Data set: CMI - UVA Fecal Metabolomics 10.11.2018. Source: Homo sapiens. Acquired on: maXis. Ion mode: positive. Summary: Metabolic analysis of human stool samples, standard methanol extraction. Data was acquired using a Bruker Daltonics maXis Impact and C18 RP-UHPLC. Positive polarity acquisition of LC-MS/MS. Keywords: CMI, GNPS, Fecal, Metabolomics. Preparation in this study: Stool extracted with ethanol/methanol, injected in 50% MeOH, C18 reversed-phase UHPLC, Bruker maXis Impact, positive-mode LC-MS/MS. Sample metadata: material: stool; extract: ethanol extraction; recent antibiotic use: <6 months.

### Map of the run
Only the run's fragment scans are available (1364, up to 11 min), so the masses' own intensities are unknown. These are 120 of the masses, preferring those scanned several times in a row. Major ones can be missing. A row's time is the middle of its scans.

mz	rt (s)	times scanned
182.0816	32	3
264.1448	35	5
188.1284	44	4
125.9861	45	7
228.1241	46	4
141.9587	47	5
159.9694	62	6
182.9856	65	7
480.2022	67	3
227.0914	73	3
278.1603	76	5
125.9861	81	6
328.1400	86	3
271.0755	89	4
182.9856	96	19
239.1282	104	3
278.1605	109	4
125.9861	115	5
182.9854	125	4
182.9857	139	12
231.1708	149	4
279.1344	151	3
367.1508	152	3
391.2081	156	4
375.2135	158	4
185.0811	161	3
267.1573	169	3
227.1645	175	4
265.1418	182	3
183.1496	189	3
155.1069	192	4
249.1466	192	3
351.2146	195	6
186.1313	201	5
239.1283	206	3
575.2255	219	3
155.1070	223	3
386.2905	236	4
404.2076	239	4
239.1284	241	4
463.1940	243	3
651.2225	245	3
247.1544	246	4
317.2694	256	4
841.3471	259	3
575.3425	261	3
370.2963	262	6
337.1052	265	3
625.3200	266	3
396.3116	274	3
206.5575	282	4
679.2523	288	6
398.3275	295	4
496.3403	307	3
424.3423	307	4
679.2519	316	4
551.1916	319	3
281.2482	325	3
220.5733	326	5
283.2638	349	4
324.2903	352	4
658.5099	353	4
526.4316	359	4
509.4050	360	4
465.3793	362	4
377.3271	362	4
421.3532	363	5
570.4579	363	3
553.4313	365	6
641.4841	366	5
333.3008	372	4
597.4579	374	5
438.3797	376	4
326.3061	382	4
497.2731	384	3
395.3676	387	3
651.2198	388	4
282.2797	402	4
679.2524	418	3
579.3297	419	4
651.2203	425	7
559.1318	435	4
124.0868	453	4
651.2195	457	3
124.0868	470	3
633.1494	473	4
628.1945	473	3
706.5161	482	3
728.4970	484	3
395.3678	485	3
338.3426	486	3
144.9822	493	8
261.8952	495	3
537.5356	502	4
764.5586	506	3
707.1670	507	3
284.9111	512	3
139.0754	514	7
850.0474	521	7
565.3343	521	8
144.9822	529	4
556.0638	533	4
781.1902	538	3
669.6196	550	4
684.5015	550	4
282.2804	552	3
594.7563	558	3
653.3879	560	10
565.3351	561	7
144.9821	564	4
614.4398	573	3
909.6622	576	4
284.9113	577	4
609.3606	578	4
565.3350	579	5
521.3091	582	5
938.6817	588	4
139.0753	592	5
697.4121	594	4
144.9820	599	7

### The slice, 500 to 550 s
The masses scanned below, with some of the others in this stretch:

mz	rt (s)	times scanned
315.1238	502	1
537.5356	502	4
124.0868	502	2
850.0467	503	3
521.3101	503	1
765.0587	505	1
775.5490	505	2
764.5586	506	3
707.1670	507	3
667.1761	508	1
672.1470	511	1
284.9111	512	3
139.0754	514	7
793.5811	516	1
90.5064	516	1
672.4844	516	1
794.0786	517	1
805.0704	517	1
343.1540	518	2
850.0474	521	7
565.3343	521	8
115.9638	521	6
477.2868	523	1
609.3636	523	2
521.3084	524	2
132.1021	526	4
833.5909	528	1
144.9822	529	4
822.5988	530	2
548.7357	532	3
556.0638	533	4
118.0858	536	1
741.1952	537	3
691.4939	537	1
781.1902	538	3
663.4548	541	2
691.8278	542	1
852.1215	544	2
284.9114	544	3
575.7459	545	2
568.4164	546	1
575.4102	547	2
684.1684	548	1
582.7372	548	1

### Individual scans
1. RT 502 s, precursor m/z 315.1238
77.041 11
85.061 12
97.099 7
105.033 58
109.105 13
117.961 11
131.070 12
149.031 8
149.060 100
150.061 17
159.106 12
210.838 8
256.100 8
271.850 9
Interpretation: [M+H]+ of C18H18O5; a weak lead is Diethylene glycol dibenzoate, O=C(OCCOCCOC(=O)c1ccccc1)c1ccccc1 or something close to it. This scan alone may not settle the call.
Peaks: 149.060: C9H9O2+; 131.070: C6H11O3+; 105.033: C7H5O+
Possible structures for C18H18O5 [M+H]+ (probability): Diethylene glycol dibenzoate, O=C(OCCOCCOC(=O)c1ccccc1)c1ccccc1: 0.40; not listed: 0.60

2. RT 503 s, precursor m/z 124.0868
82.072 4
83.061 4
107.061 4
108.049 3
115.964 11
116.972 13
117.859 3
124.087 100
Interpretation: The ion is C6H10N3+. This scan alone may not settle the call.

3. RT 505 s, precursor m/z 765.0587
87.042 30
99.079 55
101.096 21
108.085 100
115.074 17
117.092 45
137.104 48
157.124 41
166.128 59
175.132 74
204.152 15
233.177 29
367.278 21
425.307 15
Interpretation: Small ions: 101.096 C6H13O+.

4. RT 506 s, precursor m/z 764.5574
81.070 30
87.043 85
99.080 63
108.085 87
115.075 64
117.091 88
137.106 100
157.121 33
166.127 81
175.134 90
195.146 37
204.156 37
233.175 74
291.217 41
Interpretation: Best ion formula, uncertain: C44H79NO7P+. This scan alone may not settle the call.

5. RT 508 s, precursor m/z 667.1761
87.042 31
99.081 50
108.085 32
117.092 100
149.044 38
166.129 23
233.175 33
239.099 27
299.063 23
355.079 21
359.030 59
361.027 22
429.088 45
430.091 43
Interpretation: Reads as siloxane background ion. This scan alone may not settle the call.

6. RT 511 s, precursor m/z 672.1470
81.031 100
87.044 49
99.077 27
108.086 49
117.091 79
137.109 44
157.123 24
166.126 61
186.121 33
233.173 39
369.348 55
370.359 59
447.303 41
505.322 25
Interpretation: Small ions: 117.091 C6H13O2+, 87.044 C4H7O2+.

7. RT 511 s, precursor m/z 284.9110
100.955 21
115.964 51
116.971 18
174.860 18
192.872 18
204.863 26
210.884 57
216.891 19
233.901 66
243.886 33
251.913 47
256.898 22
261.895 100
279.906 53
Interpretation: Reads as inorganic or metal-containing ion.

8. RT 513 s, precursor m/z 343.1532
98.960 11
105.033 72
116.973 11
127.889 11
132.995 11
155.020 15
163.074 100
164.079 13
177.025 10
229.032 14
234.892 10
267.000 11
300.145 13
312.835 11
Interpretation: [M+H]+ of C20H22O5; a weak lead is Di(propylene glycol) dibenzoate, CC(COCC(C)OC(=O)c1ccccc1)OC(=O)c1ccccc1 or something close to it. This scan alone may not settle the call.
Peaks: 163.074: C10H11O2+; 105.033: C7H5O+
Possible structures for C20H22O5 [M+H]+ (probability): Di(propylene glycol) dibenzoate, CC(COCC(C)OC(=O)c1ccccc1)OC(=O)c1ccccc1: 0.42; 3-(3-benzoyloxypropoxy)propyl benzoate, O=C(OCCCOCCCOC(=O)c1ccccc1)c1ccccc1: 0.05; 2-(2-benzoyloxypropoxy)propyl benzoate, CC(COC(=O)c1ccccc1)OCC(C)OC(=O)c1ccccc1: 0.05; not listed: 0.48

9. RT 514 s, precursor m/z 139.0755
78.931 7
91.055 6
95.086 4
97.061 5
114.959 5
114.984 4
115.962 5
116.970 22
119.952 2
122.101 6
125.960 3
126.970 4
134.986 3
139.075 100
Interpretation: C8H11O2+; most likely C8H10O2 as [M+H]+. No structure assigned.

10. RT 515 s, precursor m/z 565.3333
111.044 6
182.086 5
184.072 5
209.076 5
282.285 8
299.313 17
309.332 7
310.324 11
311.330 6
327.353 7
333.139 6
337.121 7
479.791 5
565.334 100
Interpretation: Small ions: 111.044 C6H7O2+.

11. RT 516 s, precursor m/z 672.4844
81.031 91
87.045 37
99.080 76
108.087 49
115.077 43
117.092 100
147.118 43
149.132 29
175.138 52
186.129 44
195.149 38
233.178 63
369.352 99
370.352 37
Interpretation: Small ions: 117.092 C6H13O2+.

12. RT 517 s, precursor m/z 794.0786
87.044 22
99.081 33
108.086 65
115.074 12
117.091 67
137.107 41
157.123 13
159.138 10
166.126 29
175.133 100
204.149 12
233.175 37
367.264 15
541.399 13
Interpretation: Small ions: 159.138 C9H19O2+, 137.107 C8H13N2+, 117.091 C6H13O2+, 99.081 C6H11O+, 87.044 C4H7O2+.

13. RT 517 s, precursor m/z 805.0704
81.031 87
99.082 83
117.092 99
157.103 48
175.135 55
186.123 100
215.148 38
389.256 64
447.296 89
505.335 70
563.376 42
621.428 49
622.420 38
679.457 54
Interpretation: Unknown.

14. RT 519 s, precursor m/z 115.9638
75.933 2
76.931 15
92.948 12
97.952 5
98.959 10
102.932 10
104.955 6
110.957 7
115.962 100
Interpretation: Reads as inorganic or metal-containing ion.

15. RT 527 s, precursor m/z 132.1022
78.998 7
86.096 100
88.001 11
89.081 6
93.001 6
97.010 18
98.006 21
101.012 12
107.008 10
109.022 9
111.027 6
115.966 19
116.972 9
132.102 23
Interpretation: C6H14NO2+; most likely C6H13NO2 as [M+H]+. No structure assigned. This scan alone may not settle the call.
Peaks: 132.102: C6H14NO2+ (precursor); 86.096: C5H12N+ loss of CH2O2

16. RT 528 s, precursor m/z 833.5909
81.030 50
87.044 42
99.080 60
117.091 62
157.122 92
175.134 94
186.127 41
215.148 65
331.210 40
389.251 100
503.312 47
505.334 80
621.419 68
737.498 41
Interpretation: Small ions: 157.122 C9H17O2+, 117.091 C6H13O2+, 99.080 C6H11O+, 87.044 C4H7O2+.

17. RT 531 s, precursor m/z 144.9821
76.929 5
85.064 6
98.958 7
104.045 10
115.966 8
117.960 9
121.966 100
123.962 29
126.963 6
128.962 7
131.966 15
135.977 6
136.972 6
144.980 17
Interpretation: Best ion formula, uncertain: C5H2N2NaS+. Much of the strong signal is not assigned to this ion.

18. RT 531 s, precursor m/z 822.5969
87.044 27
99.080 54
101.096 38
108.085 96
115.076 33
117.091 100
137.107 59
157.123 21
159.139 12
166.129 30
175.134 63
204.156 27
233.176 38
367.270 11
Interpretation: Small ions: 157.123 C9H17O2+, 137.107 C8H13N2+, 117.091 C6H13O2+, 115.076 C6H11O2+, 101.096 C6H13O+, 99.080 C6H11O+, 87.044 C4H7O2+.

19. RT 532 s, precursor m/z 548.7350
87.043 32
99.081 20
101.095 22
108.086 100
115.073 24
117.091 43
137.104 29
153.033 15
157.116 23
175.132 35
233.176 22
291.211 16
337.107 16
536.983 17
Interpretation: Small ions: 117.091 C6H13O2+, 99.081 C6H11O+.

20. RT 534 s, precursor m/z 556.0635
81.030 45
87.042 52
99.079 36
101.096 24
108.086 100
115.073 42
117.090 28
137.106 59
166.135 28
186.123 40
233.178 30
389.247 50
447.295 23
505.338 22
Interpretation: Best ion formula, uncertain: C22H18Cl2F6N3O3+. This scan alone may not settle the call.

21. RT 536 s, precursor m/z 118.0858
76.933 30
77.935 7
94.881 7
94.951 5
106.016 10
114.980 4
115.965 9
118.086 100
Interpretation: Reads as inorganic or metal-containing ion. This scan alone may not settle the call.

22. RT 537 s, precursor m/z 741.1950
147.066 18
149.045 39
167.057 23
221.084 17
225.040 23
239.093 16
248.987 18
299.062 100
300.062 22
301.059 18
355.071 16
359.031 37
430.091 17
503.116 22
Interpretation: Reads as siloxane background ion.

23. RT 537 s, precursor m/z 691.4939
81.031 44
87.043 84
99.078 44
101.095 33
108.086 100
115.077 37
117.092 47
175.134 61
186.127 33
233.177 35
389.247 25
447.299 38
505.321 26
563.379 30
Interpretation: No annotation.

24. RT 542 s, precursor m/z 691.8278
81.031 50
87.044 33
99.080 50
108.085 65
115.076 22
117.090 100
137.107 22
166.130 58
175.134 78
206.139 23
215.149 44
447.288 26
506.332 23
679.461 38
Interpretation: Small ions: 137.107 C8H13N2+, 115.076 C6H11O2+, 87.044 C4H7O2+.

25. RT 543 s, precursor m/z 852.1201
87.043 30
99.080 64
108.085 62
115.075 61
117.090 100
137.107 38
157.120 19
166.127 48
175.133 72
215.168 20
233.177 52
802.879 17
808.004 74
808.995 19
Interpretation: Small ions: 137.107 C8H13N2+, 115.075 C6H11O2+.

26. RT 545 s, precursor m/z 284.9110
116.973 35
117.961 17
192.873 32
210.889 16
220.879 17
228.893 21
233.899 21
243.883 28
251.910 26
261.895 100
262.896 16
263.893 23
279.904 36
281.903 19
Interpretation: Reads as inorganic or metal-containing ion.

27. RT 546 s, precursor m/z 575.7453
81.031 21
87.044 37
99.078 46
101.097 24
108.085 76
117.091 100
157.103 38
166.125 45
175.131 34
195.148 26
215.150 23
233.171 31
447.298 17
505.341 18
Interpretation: Small ions: 117.091 C6H13O2+, 87.044 C4H7O2+.

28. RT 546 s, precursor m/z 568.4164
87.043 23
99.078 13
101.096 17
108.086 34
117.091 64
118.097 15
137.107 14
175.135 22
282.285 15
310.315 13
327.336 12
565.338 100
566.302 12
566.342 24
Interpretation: Small ions: 118.097 C4H12N3O+, 117.091 C6H13O2+, 101.096 C6H13O+.

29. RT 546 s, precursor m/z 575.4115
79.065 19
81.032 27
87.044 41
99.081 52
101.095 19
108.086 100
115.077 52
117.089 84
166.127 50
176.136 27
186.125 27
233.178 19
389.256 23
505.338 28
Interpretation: Small ions: 99.081 C6H11O+, 87.044 C4H7O2+.

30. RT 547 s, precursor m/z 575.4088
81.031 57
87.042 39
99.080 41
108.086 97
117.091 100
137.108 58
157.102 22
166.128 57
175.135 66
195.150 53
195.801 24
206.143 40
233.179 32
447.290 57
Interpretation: Small ions: 117.091 C6H13O2+.

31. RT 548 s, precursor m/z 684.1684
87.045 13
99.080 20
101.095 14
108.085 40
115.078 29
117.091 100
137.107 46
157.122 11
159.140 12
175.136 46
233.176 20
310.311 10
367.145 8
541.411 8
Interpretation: Small ions: 157.122 C9H17O2+, 117.091 C6H13O2+.

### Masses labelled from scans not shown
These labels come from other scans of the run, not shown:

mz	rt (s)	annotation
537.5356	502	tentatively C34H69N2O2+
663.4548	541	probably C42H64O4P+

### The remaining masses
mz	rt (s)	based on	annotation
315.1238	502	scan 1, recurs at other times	tentatively Diethylene glycol dibenzoate or an isomer, C18H18O5 [M+H]+, usually a lab contaminant (perhaps background, or a peak's tail)
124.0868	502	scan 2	probably C6H10N3+
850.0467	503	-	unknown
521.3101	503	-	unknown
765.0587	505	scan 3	unknown
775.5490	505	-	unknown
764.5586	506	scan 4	tentatively C44H79NO7P+
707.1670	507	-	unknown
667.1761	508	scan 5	probably a siloxane background ion
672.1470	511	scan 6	unknown
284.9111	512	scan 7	probably an inorganic or metal-containing ion
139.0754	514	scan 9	probably C8H10O2 [M+H]+
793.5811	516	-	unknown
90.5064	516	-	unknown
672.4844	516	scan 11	unknown
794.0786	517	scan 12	unknown
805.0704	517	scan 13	unknown
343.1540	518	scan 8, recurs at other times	tentatively Di(propylene glycol) dibenzoate or an isomer, C20H22O5 [M+H]+, usually a lab contaminant (perhaps background, or a peak's tail)
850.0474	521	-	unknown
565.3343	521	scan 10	unknown
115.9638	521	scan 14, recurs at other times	probably an inorganic or metal-containing ion (perhaps background, or a peak's tail)
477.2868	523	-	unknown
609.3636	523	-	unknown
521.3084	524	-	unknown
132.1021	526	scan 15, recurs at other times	probably C6H13NO2 [M+H]+ (perhaps background, or a peak's tail)
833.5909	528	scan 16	unknown
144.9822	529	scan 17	tentatively C5H2N2NaS+ (the spectrum may be mixed)
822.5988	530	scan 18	unknown
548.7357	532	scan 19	unknown
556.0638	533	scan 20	tentatively C22H18Cl2F6N3O3+
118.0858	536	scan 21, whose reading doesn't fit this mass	unknown
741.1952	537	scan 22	probably a siloxane background ion
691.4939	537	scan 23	unknown
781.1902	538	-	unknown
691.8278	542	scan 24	unknown
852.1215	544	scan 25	unknown
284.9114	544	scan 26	probably an inorganic or metal-containing ion
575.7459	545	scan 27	unknown
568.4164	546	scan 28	unknown
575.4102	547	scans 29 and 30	unknown
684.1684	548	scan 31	unknown
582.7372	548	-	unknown